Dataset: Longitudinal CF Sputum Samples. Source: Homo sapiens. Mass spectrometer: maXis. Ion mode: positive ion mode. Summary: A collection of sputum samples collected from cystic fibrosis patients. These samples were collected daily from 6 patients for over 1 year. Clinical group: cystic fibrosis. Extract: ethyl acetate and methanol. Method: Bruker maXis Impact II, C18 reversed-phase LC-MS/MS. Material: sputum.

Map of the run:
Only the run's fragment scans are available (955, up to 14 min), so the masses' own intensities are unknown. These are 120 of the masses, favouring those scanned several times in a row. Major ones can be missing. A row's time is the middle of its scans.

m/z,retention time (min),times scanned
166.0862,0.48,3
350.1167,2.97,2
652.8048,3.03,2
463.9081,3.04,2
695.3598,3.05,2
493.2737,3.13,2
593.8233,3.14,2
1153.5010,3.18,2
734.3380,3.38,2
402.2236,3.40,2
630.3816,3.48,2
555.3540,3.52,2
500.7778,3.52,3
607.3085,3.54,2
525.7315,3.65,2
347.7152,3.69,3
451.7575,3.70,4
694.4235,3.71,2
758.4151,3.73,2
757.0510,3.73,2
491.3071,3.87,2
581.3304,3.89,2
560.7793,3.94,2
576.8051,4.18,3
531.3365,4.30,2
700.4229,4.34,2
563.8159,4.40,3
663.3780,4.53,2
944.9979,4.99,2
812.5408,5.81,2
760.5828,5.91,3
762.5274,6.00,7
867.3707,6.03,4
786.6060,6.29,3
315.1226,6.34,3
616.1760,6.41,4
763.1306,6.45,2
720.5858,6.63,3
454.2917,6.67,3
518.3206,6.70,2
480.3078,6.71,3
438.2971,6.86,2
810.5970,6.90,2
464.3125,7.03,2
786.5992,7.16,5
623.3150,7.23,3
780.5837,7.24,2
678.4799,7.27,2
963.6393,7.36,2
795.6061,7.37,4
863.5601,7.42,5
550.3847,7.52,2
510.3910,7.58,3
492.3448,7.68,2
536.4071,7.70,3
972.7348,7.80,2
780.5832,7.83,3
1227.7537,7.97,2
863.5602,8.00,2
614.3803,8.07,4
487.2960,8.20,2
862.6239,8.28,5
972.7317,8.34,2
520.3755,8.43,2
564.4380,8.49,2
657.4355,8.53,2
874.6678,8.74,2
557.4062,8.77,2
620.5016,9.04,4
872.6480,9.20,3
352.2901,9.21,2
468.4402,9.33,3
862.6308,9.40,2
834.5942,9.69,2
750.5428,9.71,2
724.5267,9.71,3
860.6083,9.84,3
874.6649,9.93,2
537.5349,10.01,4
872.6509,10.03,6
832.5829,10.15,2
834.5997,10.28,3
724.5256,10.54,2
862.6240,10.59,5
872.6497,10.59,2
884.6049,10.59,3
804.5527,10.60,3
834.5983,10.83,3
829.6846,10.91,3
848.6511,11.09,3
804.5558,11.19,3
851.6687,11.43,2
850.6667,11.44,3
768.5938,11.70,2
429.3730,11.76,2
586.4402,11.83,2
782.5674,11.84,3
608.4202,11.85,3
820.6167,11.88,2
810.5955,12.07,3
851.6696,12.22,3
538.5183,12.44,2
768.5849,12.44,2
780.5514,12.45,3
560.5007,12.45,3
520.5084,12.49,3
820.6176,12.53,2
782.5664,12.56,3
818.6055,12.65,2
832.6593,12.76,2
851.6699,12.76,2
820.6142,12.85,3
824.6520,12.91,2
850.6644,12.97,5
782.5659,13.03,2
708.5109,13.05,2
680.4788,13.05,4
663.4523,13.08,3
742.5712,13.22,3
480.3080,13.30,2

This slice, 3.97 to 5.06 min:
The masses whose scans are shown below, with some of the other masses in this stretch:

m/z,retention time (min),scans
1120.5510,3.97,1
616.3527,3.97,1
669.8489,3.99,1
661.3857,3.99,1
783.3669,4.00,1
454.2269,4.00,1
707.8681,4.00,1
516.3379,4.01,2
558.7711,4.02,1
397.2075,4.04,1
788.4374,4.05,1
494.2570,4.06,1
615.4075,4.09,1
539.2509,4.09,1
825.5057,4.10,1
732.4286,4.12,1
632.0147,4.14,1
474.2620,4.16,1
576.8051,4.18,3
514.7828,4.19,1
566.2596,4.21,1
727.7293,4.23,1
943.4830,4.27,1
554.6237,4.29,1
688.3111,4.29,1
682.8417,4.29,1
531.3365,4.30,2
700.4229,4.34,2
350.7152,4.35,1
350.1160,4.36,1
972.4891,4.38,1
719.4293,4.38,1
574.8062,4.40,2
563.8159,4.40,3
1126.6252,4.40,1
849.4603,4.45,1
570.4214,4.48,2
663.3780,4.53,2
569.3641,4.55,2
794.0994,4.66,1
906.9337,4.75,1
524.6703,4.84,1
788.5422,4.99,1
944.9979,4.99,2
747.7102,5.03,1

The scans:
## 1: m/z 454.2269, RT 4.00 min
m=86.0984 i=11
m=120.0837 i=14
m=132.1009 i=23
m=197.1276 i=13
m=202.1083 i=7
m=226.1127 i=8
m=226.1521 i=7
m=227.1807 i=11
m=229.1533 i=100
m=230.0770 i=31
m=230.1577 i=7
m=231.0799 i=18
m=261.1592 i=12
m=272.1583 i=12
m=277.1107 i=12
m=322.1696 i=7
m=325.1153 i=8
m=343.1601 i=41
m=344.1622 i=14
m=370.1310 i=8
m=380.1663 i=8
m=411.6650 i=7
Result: Formula: undetermined. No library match.

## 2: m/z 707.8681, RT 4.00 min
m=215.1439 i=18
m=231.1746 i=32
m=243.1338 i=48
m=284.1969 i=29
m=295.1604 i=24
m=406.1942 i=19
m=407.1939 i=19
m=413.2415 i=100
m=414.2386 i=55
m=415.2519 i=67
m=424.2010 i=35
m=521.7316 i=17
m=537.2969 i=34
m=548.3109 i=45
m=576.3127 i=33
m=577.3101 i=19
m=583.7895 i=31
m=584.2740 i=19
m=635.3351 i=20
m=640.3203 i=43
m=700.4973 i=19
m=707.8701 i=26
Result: Formula: undetermined. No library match.

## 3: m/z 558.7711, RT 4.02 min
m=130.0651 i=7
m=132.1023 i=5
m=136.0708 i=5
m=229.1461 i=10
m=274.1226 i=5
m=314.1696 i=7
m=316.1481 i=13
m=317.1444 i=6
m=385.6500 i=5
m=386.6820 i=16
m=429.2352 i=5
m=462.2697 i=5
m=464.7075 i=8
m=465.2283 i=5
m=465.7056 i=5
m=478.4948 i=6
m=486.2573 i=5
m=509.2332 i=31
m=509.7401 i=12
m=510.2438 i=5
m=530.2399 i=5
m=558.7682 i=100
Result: Fragments with one fitting formula: 132.1023 C6H14NO2+, 130.0651 C9H8N+. Often a marker: 130.0651 (indole methylene); isomers are possible. Formula: undetermined. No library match.

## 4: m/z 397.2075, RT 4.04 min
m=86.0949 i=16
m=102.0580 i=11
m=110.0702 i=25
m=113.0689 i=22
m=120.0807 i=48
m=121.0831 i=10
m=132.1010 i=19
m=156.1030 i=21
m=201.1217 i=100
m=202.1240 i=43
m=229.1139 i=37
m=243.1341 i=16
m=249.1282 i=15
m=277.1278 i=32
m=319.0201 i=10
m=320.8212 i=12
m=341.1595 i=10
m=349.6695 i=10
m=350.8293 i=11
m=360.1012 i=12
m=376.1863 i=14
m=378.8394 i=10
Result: Tentative composition C18H29N4O6+. A better scan would help confirm this.

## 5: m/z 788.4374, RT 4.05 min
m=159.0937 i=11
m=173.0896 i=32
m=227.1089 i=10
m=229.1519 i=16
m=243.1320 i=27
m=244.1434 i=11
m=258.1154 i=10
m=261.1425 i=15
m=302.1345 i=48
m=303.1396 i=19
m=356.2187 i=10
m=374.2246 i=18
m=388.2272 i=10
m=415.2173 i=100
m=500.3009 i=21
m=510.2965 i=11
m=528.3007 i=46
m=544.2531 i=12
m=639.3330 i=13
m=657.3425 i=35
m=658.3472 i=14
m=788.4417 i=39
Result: C35H62N7O13+; most likely C35H61N7O13 as [M+H]+. No structure assigned. Class: Carboxylic acids and derivatives.
Peak assignments: 243.1320: C9H17N5O3+• | 244.1434: C14H18N3O+ | 374.2246: C12H32N5O8+ | 544.2531: C18H38N7O12+ | 657.3425: C29H49N6O11+ loss of C6H13NO2 | 788.4417: C35H62N7O13+ precursor

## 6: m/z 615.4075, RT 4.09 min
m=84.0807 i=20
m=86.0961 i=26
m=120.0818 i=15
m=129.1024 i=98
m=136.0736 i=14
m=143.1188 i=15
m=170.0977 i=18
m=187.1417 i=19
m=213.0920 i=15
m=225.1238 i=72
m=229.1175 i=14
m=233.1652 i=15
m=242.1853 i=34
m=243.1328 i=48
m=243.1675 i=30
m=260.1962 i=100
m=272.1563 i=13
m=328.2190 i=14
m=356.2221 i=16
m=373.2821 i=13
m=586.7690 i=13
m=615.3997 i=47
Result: C29H55N6O8+; most likely C29H54N6O8 as [M+H]+. No structure assigned.
Peak assignments: 84.0807: C5H10N+ | 86.0961: C5H12N+ | 129.1024: C6H13N2O+ | 225.1238: C11H17N2O3+ | 229.1175: C10H17N2O4+ | 233.1652: C14H21N2O+ | 242.1853: C12H24N3O2+ | 243.1328: C11H19N2O4+ | 260.1962: C12H26N3O3+ | 272.1563: C7H22N5O6+ | 328.2190: C11H30N5O6+ | 615.3997: C29H55N6O8+ precursor

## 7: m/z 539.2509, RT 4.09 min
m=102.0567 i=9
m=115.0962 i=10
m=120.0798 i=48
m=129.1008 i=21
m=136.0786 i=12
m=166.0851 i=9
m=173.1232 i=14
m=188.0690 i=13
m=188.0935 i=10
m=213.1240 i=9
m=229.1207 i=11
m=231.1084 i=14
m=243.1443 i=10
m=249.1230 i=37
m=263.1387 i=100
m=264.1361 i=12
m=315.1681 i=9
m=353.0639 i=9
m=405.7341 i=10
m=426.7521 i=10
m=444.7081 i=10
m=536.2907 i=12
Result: Tentative composition C28H35N4O7+. A better scan would help confirm this.
Peak assignments: 120.0798: C8H10N+ | 166.0851: C9H12NO2+ | 188.0690: C9H8N4O+• | 213.1240: C10H17N2O3+ | 231.1084: C8H15N4O4+ | 243.1443: C10H19N4O3+ | 249.1230: C13H17N2O3+ | 263.1387: C14H19N2O3+ | 315.1681: C18H23N2O3+ | 353.0639: C19H13O7+ loss of C9H22N4

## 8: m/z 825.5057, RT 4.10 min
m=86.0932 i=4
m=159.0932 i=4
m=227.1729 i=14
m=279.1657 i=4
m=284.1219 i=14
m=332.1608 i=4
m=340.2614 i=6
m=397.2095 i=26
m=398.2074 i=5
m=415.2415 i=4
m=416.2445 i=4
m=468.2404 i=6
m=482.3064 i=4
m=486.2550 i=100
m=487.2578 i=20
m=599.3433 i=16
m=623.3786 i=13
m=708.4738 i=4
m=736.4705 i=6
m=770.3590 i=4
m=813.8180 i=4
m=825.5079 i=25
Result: Tentative composition C39H69N8O11+. A better scan would help confirm this.
Peak assignments: 227.1729: C8H19N8+ | 486.2550: C21H36N5O8+ | 599.3433: C31H51O11+ | 825.5079: C39H69N8O11+ precursor

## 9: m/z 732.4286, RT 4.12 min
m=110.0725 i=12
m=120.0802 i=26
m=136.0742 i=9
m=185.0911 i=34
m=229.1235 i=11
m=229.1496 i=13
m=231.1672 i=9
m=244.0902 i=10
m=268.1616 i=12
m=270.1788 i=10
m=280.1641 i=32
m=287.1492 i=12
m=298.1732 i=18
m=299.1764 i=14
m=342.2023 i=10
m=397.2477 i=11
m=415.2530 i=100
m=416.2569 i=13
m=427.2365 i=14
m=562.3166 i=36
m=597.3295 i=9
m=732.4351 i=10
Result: C36H58N7O9+; most likely C36H57N7O9 as [M+H]+. No structure assigned. A better scan would help confirm this.
Peak assignments: 120.0802: C8H10N+ | 185.0911: C8H13N2O3+ | 268.1616: C8H22N5O5+ | 270.1788: C11H22N6O2+• | 280.1641: C14H22N3O3+ | 299.1764: C18H23N2O2+ | 397.2477: C24H33N2O3+ | 597.3295: C32H45N4O7+ loss of C4H13N3O2 | 732.4351: C36H58N7O9+ precursor

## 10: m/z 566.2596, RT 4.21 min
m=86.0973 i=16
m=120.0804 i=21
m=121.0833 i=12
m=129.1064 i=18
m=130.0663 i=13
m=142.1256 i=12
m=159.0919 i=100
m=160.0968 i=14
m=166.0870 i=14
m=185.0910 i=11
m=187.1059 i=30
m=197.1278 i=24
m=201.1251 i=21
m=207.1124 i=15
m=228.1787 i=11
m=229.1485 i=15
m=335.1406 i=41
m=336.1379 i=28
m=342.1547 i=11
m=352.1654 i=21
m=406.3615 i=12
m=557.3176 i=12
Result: Tentative composition C29H36N5O7+.
Ranked candidates for C29H35N5O7 [M+H]+: CC(C)C(NC(=O)C(N)CC(=O)O)C(=O)NC(Cc1c[nH]c2ccccc12)C(=O)NC(Cc1ccccc1)C(=O)O (in silico) (5%) | CC(C)(C)OC(=O)NC(CC(N)=O)C(=O)NC(Cc1ccccc1)C(=O)NC(Cc1c[nH]c2ccccc12)C(=O)O (3%) | CC(C)C(N)C(=O)NC(CC(=O)O)C(=O)NC(Cc1c[nH]c2ccccc12)C(=O)NC(Cc1ccccc1)C(=O)O (in silico) (3%) | not listed (89%)
Peak assignments: 120.0804: C8H10N+ | 159.0919: C10H11N2+ | 185.0910: C8H13N2O3+ | 197.1278: C10H17N2O2+ | 201.1251: C12H15N3+• | 207.1124: C11H15N2O2+ | 352.1654: C20H22N3O3+

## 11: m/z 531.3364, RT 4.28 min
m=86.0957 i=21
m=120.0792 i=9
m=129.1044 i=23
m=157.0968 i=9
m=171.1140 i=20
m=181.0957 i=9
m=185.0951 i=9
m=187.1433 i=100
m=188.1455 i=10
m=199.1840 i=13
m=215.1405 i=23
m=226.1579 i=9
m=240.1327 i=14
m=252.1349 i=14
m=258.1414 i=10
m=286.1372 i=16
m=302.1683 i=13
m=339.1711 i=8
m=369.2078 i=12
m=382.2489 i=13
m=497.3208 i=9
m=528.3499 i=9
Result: Fragments with one fitting formula: 86.0957 C5H12N+. Often a marker: 86.0957 (leucine or isoleucine immonium); isomers are possible. Formula: undetermined. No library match.

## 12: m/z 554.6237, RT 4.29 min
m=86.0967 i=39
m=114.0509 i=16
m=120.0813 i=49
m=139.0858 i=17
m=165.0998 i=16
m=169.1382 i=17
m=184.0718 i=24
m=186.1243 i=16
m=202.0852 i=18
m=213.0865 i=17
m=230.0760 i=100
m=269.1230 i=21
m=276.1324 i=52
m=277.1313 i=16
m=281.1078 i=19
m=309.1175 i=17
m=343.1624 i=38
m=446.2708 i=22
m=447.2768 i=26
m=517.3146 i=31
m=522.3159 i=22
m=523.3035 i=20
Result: Fragments with one fitting formula: 120.0813 C8H10N+, 86.0967 C5H12N+. Often a marker: 120.0813 (phenylalanine immonium); isomers are possible. Formula: undetermined. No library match.

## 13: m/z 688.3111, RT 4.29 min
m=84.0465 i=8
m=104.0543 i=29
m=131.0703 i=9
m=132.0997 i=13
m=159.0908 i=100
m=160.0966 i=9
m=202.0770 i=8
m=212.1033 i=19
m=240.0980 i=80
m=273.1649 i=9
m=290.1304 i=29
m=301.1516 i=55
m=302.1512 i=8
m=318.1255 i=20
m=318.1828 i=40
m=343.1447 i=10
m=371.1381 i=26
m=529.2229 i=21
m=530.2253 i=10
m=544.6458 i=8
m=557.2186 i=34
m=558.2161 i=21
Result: Fragments with one fitting formula: 159.0908 C10H11N2+, 131.0703 C6H11O3+. Often a marker: 159.0908 (tryptophan immonium); isomers are possible. Formula: undetermined. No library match.

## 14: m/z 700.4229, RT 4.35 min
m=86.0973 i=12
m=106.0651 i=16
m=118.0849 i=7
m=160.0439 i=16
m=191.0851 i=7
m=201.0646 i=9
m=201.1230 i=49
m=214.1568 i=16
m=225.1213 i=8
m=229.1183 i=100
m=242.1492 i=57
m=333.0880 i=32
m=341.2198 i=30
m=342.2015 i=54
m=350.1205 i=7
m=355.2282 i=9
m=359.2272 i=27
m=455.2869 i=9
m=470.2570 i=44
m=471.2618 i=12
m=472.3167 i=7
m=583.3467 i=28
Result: The ion is C32H58N7O10+. Class: Carboxylic acids and derivatives.
Peak assignments: 106.0651: C7H8N+ | 191.0851: C15H11+ | 201.0646: C11H9N2O2+ | 201.1230: C9H17N2O3+ | 242.1492: C11H20N3O3+ | 359.2272: C16H31N4O5+ | 470.2570: C16H36N7O9+ | 472.3167: C27H42N3O4+

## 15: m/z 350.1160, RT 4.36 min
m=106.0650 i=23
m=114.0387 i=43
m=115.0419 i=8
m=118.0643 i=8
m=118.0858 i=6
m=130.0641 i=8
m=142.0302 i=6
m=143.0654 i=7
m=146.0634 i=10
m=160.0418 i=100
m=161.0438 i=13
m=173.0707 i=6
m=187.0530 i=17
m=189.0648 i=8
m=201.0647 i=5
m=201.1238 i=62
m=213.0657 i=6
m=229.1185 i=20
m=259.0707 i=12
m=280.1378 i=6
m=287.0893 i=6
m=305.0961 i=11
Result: [M+H]+ of C16H19N3O4S; probably Ampicillin, CC1(C)SC2C(NC(=O)C(N)c3ccccc3)C(=O)N2C1C(=O)O or a near isomer.
Peak assignments: 106.0650: C7H8N+ | 118.0643: C8H8N+ | 118.0858: C5H12NO2+ | 130.0641: C9H8N+ | 146.0634: C6H12NOS+ | 160.0418: C6H10NO2S+ loss of C10H10N2O2 | 173.0707: C10H9N2O+ loss of C6H11NO3S | 189.0648: C10H9N2O2+ loss of C6H11NO2S | 201.0647: C11H9N2O2+ loss of C5H11NO2S | 213.0657: C12H9N2O2+ loss of C4H11NO2S | 229.1185: C10H17N2O4+ loss of C6H3NS | 259.0707: C13H11N2O4+ loss of C3H9NS | 305.0961: C15H17N2O3S+ loss of CH3NO

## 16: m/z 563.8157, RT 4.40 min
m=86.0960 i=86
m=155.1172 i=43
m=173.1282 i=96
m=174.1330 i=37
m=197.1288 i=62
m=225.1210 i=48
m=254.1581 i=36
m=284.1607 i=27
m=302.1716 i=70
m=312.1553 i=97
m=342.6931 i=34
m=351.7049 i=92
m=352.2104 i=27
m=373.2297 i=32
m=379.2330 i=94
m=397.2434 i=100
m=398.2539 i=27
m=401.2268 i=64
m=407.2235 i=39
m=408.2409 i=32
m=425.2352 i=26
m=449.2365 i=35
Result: Fragments with one fitting formula: 86.0960 C5H12N+. Often a marker: 86.0960 (leucine or isoleucine immonium); isomers are possible. Formula: undetermined. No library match.

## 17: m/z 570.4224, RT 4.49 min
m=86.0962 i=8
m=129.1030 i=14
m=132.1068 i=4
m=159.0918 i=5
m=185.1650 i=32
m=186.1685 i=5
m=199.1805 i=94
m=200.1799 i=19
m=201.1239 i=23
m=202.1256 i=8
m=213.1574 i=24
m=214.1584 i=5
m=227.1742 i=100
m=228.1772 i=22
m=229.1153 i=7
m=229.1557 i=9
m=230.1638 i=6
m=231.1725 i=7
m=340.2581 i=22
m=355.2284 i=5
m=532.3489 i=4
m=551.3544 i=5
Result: C29H56N5O6+; most likely C29H55N5O6 as [M+H]+. No structure assigned.
Peak assignments: 86.0962: C5H12N+ | 129.1030: C6H13N2O+ | 159.0918: C10H11N2+ | 185.1650: C10H21N2O+ | 199.1805: C11H23N2O+ | 201.1239: C9H17N2O3+ | 227.1742: C12H23N2O2+ | 229.1557: C11H21N2O3+ | 230.1638: C14H20N3+ | 340.2581: C18H34N3O3+

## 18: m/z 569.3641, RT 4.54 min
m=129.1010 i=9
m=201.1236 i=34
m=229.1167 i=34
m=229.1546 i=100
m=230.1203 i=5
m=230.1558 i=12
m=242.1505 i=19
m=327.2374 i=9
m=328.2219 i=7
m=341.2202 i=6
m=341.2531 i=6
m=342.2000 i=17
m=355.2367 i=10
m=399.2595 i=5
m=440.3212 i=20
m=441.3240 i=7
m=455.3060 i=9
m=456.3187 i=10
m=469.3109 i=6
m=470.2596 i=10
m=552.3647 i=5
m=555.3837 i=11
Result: Tentative composition C27H49N6O7+. A better scan would help confirm this.
Peak assignments: 201.1236: C9H17N2O3+ | 229.1546: C11H21N2O3+ | 242.1505: C11H20N3O3+ | 327.2374: C16H31N4O3+ | 328.2219: C16H30N3O4+ | 341.2531: C17H33N4O3+ | 399.2595: C19H35N4O5+ loss of C8H14N2O2 | 440.3212: C22H42N5O4+ loss of C5H7NO3 | 456.3187: C22H42N5O5+ loss of C5H7NO2 | 469.3109: C22H41N6O5+ loss of C5H8O2 | 470.2596: C21H36N5O7+ loss of C6H13N

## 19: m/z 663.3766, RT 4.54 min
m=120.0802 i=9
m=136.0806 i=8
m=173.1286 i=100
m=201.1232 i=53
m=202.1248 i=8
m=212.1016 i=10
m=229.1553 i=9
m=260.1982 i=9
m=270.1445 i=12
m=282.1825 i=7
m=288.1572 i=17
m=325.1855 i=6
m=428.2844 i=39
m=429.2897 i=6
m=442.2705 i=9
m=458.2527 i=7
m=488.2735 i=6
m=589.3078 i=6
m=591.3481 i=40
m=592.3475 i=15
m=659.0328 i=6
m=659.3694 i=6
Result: Fragments with one fitting formula: 120.0802 C8H10N+. Formula: undetermined. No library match.

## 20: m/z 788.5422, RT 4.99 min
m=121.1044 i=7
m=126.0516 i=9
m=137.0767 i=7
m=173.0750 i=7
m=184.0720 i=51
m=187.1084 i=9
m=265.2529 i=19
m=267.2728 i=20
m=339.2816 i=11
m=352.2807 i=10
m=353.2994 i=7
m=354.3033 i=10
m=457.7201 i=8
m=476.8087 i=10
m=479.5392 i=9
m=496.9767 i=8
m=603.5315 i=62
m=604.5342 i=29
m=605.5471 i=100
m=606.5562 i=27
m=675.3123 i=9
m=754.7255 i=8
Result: Fragments are those of a phosphatidylserine. Mass fits PS 36:2, C42H78NO10P, as [M+H]+. Only the total of carbons and double bonds is known.
Peak assignments: 265.2529: C18H33O+ | 603.5315: C39H71O4+ loss of C3H8NO6P | 605.5471: C39H73O4+ loss of C3H6NO6P

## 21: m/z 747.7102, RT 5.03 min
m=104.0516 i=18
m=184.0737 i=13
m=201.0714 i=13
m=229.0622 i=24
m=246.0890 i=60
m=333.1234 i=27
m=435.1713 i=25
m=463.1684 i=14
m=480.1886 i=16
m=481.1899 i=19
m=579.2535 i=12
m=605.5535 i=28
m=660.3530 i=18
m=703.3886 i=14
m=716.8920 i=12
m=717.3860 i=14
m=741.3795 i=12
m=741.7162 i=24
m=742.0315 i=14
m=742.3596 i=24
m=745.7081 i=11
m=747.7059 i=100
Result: Formula: undetermined. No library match.

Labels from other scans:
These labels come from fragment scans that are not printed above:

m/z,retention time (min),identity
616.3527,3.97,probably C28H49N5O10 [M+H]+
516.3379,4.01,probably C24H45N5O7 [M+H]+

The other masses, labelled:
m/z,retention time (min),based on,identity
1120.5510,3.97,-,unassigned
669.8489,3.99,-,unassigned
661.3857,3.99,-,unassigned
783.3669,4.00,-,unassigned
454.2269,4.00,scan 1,unassigned
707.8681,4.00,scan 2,unassigned
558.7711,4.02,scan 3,unassigned
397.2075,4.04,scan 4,tentatively C18H29N4O6+
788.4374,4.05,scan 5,probably C35H61N7O13 [M+H]+
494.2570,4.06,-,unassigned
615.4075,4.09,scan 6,probably C29H54N6O8 [M+H]+
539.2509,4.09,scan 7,tentatively C28H35N4O7+
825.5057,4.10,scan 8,tentatively C39H69N8O11+
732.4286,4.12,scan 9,probably C36H57N7O9 [M+H]+
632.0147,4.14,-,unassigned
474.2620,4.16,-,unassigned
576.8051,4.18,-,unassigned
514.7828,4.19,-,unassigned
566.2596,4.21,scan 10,tentatively C29H36N5O7+
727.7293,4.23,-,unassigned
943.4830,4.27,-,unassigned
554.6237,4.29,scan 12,unassigned
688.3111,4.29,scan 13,unassigned
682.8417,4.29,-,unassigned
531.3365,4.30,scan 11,unassigned
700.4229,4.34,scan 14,C32H58N7O10+
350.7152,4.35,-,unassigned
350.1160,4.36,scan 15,"likely Ampicillin or an isomer, C16H19N3O4S [M+H]+"
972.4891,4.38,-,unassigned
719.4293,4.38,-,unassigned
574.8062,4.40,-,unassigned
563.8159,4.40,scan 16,unassigned
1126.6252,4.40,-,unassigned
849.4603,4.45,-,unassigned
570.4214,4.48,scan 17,probably C29H55N5O6 [M+H]+
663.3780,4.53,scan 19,unassigned
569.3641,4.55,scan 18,tentatively C27H49N6O7+
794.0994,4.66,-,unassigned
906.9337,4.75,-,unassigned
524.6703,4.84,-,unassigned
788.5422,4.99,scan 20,"PS 36:2, C42H78NO10P [M+H]+"
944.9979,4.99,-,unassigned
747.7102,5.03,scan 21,unassigned